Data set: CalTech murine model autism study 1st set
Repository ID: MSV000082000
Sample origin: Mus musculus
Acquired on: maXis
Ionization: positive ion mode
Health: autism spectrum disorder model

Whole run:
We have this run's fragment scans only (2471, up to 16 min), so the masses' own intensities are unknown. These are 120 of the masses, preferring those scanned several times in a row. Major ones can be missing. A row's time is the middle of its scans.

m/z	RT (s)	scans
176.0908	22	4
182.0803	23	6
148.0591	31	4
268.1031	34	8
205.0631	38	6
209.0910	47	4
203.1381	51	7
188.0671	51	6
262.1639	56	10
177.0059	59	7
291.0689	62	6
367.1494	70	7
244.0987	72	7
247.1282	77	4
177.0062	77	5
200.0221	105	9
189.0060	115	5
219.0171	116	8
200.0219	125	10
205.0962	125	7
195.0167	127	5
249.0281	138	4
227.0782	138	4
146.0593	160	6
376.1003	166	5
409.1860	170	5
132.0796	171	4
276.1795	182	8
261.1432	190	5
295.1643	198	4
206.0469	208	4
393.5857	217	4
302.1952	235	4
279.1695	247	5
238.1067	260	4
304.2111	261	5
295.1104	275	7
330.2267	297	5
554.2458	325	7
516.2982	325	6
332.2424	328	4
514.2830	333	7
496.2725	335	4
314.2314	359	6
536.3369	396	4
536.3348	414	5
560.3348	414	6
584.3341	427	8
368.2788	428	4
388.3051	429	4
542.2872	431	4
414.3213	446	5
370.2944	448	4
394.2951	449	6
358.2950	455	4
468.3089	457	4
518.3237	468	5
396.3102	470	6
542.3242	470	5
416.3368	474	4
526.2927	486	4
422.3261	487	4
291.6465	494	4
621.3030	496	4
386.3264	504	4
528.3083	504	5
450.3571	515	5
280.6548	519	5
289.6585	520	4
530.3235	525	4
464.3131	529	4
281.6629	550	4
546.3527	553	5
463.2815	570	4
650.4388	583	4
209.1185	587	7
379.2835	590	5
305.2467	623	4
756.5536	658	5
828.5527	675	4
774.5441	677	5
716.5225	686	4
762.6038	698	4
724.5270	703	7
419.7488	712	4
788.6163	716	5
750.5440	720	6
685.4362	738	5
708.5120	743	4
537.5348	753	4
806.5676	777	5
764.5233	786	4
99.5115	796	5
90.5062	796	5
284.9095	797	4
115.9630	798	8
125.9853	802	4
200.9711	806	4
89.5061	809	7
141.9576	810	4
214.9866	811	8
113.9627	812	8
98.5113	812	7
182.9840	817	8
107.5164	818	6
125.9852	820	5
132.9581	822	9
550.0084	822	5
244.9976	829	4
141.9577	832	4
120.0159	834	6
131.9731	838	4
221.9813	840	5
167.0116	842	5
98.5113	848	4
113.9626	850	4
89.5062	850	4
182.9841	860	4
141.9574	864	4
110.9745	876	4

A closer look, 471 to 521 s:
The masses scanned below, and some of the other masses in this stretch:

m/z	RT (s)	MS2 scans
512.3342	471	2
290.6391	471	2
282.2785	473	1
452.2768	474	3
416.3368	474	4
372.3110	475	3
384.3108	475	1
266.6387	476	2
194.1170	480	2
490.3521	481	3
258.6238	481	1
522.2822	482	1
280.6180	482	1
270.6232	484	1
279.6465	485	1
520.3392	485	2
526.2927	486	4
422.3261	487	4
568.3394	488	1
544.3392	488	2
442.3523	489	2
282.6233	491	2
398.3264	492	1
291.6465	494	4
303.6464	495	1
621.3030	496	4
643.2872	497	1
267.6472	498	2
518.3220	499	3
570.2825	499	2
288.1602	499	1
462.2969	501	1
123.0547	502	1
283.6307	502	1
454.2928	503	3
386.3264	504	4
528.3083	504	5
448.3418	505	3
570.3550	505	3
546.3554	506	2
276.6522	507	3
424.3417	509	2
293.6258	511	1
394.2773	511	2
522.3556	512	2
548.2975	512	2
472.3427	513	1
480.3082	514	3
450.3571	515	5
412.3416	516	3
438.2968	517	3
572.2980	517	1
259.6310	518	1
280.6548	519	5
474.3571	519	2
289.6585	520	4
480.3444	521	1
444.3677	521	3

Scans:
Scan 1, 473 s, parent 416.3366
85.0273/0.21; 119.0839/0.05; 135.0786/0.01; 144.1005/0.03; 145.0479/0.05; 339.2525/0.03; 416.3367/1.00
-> Level 3: CAR 16:0;O | C23H45NO5 | [M+H]+. The places of the oxygens and of any double bond are not determined.
Assigned peaks: m/z 85.0273 C4H5O2+; m/z 119.0839 C9H11+; m/z 135.0786 C9H11O+; m/z 144.1005 C7H14NO2+; m/z 145.0479 C6H9O4+; m/z 339.2525 C20H35O4+; m/z 416.3367 C23H46NO5+ (precursor)

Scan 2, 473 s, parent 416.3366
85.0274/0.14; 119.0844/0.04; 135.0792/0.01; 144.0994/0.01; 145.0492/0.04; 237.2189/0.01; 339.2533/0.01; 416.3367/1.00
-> Level 3: CAR 16:0;O | C23H45NO5 | [M+H]+.
Assigned peaks: m/z 85.0274 C4H5O2+; m/z 119.0844 C9H11+; m/z 135.0792 C9H11O+; m/z 145.0492 C6H9O4+; m/z 237.2189 C16H29O+; m/z 416.3367 C23H46NO5+ (precursor)

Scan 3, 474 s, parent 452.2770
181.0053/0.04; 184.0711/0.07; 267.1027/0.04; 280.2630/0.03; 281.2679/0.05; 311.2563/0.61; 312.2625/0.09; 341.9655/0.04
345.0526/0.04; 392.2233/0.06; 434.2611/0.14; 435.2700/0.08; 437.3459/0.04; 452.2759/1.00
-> Ion formula C21H43NO7P+; adduct and structure open.
Assigned peaks: m/z 184.0711 C5H15NO4P+; m/z 280.2630 C18H34NO+; m/z 311.2563 C19H35O3+; m/z 434.2611 C21H41NO6P+; m/z 452.2759 C21H43NO7P+ (precursor)

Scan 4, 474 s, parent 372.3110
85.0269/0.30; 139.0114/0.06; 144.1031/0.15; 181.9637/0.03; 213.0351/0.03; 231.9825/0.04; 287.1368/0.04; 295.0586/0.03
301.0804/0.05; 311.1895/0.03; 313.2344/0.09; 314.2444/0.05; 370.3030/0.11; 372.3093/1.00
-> Ion formula C21H42NO4+; adduct and structure open.

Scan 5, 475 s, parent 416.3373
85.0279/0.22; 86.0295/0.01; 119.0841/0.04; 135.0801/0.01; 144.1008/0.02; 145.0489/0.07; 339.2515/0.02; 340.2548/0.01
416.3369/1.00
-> Level 3: CAR 16:0;O | C23H45NO5 | [M+H]+.
Assigned peaks: m/z 85.0279 C4H5O2+; m/z 119.0841 C9H11+; m/z 135.0801 C9H11O+; m/z 144.1008 C7H14NO2+; m/z 145.0489 C6H9O4+; m/z 339.2515 C20H35O4+; m/z 416.3369 C23H46NO5+ (precursor)

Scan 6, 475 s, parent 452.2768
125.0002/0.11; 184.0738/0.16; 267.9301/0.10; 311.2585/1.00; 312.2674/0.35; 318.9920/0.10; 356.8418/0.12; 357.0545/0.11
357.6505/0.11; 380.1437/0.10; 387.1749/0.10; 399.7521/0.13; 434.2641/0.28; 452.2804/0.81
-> Level 4: C21H43NO7P+.
Assigned peaks: m/z 434.2641 C21H41NO6P+

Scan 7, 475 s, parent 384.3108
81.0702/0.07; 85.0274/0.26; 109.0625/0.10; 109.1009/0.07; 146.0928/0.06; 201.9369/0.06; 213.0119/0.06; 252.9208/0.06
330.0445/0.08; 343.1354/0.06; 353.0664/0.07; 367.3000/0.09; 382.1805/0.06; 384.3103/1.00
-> acylcarnitine; CAR 15:1; C22H41NO4; [M+H]+.
Assigned peaks: m/z 81.0702 C6H9+; m/z 85.0274 C4H5O2+; m/z 109.1009 C8H13+; m/z 384.3103 C22H42NO4+ (precursor)

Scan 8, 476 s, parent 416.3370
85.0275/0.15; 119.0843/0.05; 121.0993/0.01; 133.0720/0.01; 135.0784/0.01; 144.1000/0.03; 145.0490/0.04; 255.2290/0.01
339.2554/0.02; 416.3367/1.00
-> acylcarnitine; CAR 16:0;O; C23H45NO5; [M+H]+. The places of the oxygens and of any double bond are not determined.
Assigned peaks: m/z 85.0275 C4H5O2+; m/z 119.0843 C9H11+; m/z 121.0993 C9H13+; m/z 135.0784 C9H11O+; m/z 144.1000 C7H14NO2+; m/z 145.0490 C6H9O4+; m/z 255.2290 C16H31O2+; m/z 416.3367 C23H46NO5+ (precursor)

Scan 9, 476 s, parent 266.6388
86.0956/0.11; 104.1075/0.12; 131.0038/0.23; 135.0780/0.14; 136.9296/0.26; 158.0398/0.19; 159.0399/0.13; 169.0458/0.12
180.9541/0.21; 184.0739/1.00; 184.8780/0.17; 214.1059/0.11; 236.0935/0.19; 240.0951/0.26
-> Unassigned.

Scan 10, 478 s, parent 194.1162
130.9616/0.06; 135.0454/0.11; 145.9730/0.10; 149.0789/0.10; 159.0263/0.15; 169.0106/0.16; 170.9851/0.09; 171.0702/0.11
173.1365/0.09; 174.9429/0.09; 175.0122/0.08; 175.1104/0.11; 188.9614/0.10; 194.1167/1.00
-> Best ion formula, uncertain: C11H16NO2+. A better scan would help confirm this.

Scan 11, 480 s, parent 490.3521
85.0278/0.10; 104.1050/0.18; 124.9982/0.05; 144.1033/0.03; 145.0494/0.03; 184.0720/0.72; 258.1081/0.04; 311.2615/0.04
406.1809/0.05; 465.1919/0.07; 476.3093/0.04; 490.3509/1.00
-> Small ions: 104.1050 C5H14NO+, 85.0278 C4H5O2+. Often a marker: 104.1050 (choline); isomers are possible.

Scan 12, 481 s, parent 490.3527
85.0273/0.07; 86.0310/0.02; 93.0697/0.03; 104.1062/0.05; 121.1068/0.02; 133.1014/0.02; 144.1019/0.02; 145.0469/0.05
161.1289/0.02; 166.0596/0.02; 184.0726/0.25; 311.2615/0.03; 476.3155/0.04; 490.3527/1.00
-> Small ions: 144.1019 C7H14NO2+, 104.1062 C5H14NO+, 93.0697 C7H9+, 85.0273 C4H5O2+. Often a marker: 104.1062 (choline); isomers are possible.

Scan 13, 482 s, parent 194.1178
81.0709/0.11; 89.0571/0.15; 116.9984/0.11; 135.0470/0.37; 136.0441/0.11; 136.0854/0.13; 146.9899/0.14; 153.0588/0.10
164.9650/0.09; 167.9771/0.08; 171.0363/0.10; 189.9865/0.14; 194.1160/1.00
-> Best ion formula, uncertain: C11H16NO2+. A better scan would help confirm this.

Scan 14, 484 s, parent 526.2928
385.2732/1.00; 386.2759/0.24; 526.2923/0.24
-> Lipid: LPE 22:6 (C27H44NO7P, [M+H]+). Double-bond position and branching are not determined.
Assigned peaks: m/z 385.2732 C25H37O3+; m/z 526.2923 C27H45NO7P+ (precursor)

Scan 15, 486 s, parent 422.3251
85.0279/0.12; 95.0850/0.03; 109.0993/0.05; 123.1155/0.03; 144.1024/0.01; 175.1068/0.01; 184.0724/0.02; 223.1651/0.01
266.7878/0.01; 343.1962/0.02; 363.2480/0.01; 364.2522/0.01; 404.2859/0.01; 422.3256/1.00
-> Ion formula C25H44NO4+; adduct and structure open.
Assigned peaks: m/z 85.0279 C4H5O2+; m/z 95.0850 C7H11+; m/z 109.0993 C8H13+; m/z 123.1155 C9H15+; m/z 363.2480 C22H35O4+; m/z 422.3256 C25H44NO4+ (precursor)

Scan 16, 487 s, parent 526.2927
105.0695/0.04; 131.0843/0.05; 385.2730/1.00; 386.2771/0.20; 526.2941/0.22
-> lysophosphatidylethanolamine; LPE 22:6; C27H44NO7P; [M+H]+. Double-bond position and branching are not determined.
Assigned peaks: m/z 105.0695 C8H9+; m/z 131.0843 C10H11+; m/z 385.2730 C25H37O3+; m/z 526.2941 C27H45NO7P+ (precursor)

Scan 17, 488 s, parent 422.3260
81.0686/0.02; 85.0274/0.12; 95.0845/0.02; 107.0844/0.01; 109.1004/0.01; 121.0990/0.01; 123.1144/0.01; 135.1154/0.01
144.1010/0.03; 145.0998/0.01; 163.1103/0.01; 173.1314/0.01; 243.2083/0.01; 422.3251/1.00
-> Ion formula C25H44NO4+; adduct and structure open. Likely class: Fatty Acyls.
Assigned peaks: m/z 81.0686 C6H9+; m/z 85.0274 C4H5O2+; m/z 95.0845 C7H11+; m/z 107.0844 C8H11+; m/z 109.1004 C8H13+; m/z 135.1154 C10H15+; m/z 144.1010 C7H14NO2+; m/z 145.0998 C11H13+; m/z 163.1103 C11H15O+; m/z 173.1314 C13H17+; m/z 243.2083 C18H27+; m/z 422.3251 C25H44NO4+ (precursor)

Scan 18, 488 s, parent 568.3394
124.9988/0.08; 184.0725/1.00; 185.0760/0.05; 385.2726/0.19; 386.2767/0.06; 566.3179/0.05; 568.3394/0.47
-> Ion formula C30H51NO7P+; adduct and structure open. Likely class: Glycerophospholipids.
Assigned peaks: m/z 124.9988 C2H6O4P+; m/z 184.0725 C5H15NO4P+; m/z 385.2726 C25H37O3+; m/z 568.3394 C30H51NO7P+ (precursor)

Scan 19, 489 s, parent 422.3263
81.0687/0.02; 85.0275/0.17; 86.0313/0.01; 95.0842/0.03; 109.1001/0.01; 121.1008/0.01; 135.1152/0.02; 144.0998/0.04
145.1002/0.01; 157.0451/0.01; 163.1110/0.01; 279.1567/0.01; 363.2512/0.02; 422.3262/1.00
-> [M+H]+ of CAR 18:3, C25H43NO4 (rule-based lipid annotation). Double-bond position and branching are not determined.
Assigned peaks: m/z 81.0687 C6H9+; m/z 85.0275 C4H5O2+; m/z 95.0842 C7H11+; m/z 109.1001 C8H13+; m/z 121.1008 C9H13+; m/z 135.1152 C10H15+; m/z 144.0998 C7H14NO2+; m/z 163.1110 C11H15O+; m/z 279.1567 C16H23O4+; m/z 363.2512 C22H35O4+; m/z 422.3262 C25H44NO4+ (precursor)

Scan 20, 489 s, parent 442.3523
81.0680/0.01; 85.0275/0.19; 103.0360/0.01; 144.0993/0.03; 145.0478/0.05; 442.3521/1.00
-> acylcarnitine; CAR 18:1;O; C25H47NO5; [M+H]+.
Assigned peaks: m/z 85.0275 C4H5O2+; m/z 145.0478 C6H9O4+; m/z 442.3521 C25H48NO5+ (precursor)

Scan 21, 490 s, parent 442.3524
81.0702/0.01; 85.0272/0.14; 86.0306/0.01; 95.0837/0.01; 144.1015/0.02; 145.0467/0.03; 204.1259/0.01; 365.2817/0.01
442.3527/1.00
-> Level 3: CAR 18:1;O | C25H47NO5 | [M+H]+.
Assigned peaks: m/z 81.0702 C6H9+; m/z 85.0272 C4H5O2+; m/z 95.0837 C7H11+; m/z 144.1015 C7H14NO2+; m/z 442.3527 C25H48NO5+ (precursor)

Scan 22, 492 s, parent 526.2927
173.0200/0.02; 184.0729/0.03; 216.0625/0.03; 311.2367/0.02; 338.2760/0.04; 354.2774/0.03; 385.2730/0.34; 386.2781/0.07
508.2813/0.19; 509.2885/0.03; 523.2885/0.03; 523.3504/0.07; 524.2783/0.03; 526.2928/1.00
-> Ion formula C27H45NO7P+; adduct and structure open.
Assigned peaks: m/z 173.0200 C3H10O6P+; m/z 184.0729 C5H15NO4P+; m/z 311.2367 C22H31O+; m/z 354.2774 C24H36NO+; m/z 385.2730 C25H37O3+; m/z 508.2813 C27H43NO6P+; m/z 526.2928 C27H45NO7P+ (precursor)

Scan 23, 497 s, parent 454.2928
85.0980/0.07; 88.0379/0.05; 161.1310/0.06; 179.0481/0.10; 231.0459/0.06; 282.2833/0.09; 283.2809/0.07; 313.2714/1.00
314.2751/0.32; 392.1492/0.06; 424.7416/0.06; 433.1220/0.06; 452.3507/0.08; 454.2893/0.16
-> Fragments are those of a lysophosphatidylethanolamine. Mass fits LPE 16:0, C21H44NO7P, as [M+H]+.
Assigned peaks: m/z 88.0379 C3H6NO2+; m/z 161.1310 C12H17+; m/z 313.2714 C19H37O3+; m/z 454.2893 C21H45NO7P+ (precursor)

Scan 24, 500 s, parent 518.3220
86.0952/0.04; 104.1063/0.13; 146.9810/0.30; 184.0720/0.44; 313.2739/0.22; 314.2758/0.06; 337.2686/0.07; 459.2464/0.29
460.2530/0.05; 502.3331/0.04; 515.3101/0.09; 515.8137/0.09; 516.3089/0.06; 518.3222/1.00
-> Ion formula C24H50NNaO7P+; adduct and structure open.
Assigned peaks: m/z 86.0952 C5H12N+; m/z 104.1063 C5H14NO+; m/z 146.9810 C2H5NaO4P+; m/z 337.2686 C19H38NaO3+; m/z 459.2464 C21H41NaO7P+; m/z 518.3222 C24H50NNaO7P+ (precursor)

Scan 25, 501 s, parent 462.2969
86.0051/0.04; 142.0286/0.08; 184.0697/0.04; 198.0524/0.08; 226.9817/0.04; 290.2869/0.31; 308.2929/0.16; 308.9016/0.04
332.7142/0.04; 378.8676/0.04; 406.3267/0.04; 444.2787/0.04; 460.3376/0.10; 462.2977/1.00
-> Best ion formula, uncertain: C23H45NO6P+. A better scan would help confirm this.

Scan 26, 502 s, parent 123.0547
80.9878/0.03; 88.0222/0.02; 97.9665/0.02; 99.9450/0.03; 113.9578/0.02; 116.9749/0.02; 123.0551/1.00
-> Best ion formula, uncertain: C6H7N2O+. A better scan would help confirm this.

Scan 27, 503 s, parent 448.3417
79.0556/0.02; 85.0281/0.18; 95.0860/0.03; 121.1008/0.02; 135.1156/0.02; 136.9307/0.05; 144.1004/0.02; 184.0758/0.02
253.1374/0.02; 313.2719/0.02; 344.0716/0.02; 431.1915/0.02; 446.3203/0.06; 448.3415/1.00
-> Ion formula C27H46NO4+; adduct and structure open.
Assigned peaks: m/z 85.0281 C4H5O2+; m/z 95.0860 C7H11+; m/z 121.1008 C9H13+; m/z 135.1156 C10H15+; m/z 144.1004 C7H14NO2+; m/z 313.2719 C19H37O3+; m/z 448.3415 C27H46NO4+ (precursor)

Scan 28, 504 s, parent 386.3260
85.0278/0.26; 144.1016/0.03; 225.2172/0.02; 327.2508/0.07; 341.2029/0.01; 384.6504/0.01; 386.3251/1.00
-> acylcarnitine; CAR 15:0; C22H43NO4; [M+H]+.
Assigned peaks: m/z 85.0278 C4H5O2+; m/z 144.1016 C7H14NO2+; m/z 327.2508 C19H35O4+; m/z 386.3251 C22H44NO4+ (precursor)

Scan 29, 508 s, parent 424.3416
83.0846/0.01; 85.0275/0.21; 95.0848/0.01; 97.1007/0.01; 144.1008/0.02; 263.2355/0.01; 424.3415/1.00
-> Ion formula C25H46NO4+; adduct and structure open.
Assigned peaks: m/z 83.0846 C6H11+; m/z 85.0275 C4H5O2+; m/z 95.0848 C7H11+; m/z 97.1007 C7H13+; m/z 144.1008 C7H14NO2+; m/z 263.2355 C18H31O+; m/z 424.3415 C25H46NO4+ (precursor)

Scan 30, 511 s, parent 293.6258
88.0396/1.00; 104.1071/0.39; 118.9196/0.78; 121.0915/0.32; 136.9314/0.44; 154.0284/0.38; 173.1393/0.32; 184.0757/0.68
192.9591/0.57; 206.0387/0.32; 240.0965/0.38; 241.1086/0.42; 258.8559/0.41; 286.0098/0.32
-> Small ions: 88.0396 C3H6NO2+.

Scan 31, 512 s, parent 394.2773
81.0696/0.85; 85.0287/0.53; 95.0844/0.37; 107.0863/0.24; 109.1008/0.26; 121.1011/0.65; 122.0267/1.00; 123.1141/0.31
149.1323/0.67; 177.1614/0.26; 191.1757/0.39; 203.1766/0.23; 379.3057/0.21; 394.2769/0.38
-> Likely formula C23H39NO2S ([M+H]+, ion C23H40NO2S+).
Possible structures for C23H39NO2S [M+H]+ (probability): S-geranylgeranyl-cysteine, CC(C)=CCCC(C)=CCCC(C)=CCCC(C)=CCSCC(N)C(=O)O 0.46; CC(C)=CCCC(C)=CCCC(C)=CCCC(C)=CCNC(CS)C(=O)O 0.05; CC(C)=CCCC(C)=CCC(C=C(C)CCC=C(C)C)SCC(N)C(=O)O 0.05; CC(C)=CCCC(C)=CCCC(C)=CCCC(C)=CCOC(=O)C(N)CS 0.03; something else 0.41
Assigned peaks: m/z 81.0696 C6H9+; m/z 85.0287 C4H5O2+; m/z 95.0844 C7H11+; m/z 109.1008 C8H13+; m/z 121.1011 C9H13+; m/z 122.0267 C3H8NO2S+; m/z 149.1323 C11H17+; m/z 177.1614 C13H21+; m/z 203.1766 C15H23+; m/z 394.2769 C23H40NO2S+ (precursor)

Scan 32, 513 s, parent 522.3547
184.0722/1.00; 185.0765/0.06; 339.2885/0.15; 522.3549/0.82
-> Ion formula C26H53NO7P+; adduct and structure open. Likely class: Glycerophospholipids.
Assigned peaks: m/z 184.0722 C5H15NO4P+; m/z 339.2885 C21H39O3+; m/z 522.3549 C26H53NO7P+ (precursor)

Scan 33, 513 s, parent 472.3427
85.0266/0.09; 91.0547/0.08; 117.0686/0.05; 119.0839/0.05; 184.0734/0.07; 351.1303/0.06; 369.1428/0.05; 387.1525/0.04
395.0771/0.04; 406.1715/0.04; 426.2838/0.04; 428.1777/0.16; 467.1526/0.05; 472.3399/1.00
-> Small ions: 117.0686 C9H9+, 91.0547 C7H7+. Often a marker: 91.0547 (benzyl or tropylium); isomers are possible.

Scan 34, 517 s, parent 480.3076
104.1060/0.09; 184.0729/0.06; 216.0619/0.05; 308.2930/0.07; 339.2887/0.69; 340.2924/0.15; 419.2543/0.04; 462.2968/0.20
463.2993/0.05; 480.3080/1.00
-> Ion formula C23H47NO7P+; adduct and structure open. Likely class: Glycerophospholipids.
Assigned peaks: m/z 104.1060 C5H14NO+; m/z 184.0729 C5H15NO4P+; m/z 216.0619 C5H15NO6P+; m/z 308.2930 C20H38NO+; m/z 339.2887 C21H39O3+; m/z 419.2543 C21H40O6P+; m/z 462.2968 C23H45NO6P+; m/z 480.3080 C23H47NO7P+ (precursor)

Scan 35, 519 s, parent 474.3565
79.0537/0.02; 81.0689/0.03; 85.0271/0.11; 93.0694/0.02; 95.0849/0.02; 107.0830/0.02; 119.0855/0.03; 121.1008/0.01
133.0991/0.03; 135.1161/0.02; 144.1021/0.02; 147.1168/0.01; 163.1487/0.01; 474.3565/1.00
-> Ion formula C29H48NO4+; adduct and structure open.
Assigned peaks: m/z 79.0537 C6H7+; m/z 81.0689 C6H9+; m/z 85.0271 C4H5O2+; m/z 93.0694 C7H9+; m/z 95.0849 C7H11+; m/z 119.0855 C9H11+; m/z 121.1008 C9H13+; m/z 133.0991 C10H13+; m/z 135.1161 C10H15+; m/z 147.1168 C11H15+; m/z 474.3565 C29H48NO4+ (precursor)

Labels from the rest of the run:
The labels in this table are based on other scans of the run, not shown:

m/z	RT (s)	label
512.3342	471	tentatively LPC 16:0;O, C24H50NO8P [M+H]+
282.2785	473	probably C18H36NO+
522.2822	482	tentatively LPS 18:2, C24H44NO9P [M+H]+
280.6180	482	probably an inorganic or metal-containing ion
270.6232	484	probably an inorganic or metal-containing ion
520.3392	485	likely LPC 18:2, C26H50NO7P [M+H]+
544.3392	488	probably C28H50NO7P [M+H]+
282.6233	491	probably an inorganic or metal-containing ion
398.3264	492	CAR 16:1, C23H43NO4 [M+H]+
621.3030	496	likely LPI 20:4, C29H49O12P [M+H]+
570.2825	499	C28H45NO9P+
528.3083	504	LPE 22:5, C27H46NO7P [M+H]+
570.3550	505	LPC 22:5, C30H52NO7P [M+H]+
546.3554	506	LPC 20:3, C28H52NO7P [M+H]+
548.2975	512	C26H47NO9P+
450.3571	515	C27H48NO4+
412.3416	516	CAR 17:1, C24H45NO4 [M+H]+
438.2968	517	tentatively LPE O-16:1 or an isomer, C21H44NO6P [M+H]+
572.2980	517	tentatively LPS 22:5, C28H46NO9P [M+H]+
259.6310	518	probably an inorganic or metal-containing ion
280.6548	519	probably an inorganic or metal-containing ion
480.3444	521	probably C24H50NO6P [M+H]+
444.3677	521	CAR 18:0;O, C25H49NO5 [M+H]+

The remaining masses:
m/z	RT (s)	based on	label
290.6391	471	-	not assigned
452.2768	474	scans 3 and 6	C21H43NO7P+
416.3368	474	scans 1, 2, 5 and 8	CAR 16:0;O, C23H45NO5 [M+H]+
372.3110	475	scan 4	probably C21H42NO4+
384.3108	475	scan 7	CAR 15:1, C22H41NO4 [M+H]+
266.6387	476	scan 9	not assigned
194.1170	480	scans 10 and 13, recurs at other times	tentatively C11H16NO2+ (perhaps background, or a peak's tail)
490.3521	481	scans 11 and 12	not assigned
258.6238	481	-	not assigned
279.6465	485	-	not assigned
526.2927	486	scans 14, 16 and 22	LPE 22:6, C27H44NO7P [M+H]+
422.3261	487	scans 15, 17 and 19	CAR 18:3, C25H43NO4 [M+H]+
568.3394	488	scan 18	C30H51NO7P+
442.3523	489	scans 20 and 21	CAR 18:1;O, C25H47NO5 [M+H]+
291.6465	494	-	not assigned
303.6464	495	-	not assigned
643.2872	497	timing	probably [M+Na]+ of the molecule that gives 621.3030 (likely LPI 20:4)
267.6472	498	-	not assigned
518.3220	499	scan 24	C24H50NNaO7P+
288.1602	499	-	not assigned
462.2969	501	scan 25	tentatively C23H45NO6P+
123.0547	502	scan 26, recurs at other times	tentatively C6H7N2O+ (perhaps background, or a peak's tail)
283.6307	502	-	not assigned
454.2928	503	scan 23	LPE 16:0, C21H44NO7P [M+H]+
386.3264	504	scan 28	CAR 15:0, C22H43NO4 [M+H]+
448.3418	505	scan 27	C27H46NO4+
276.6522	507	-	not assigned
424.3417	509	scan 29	C25H46NO4+
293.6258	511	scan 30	not assigned
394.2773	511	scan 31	probably C23H39NO2S [M+H]+
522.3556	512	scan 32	C26H53NO7P+
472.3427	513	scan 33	not assigned
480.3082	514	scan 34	C23H47NO7P+
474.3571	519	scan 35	C29H48NO4+
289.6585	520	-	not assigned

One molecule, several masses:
- At 496 s, 2 masses probably come from one molecule, likely LPI 20:4 (C29H49O12P): 621.3030 [M+H]+ and 643.2872 [M+Na]+.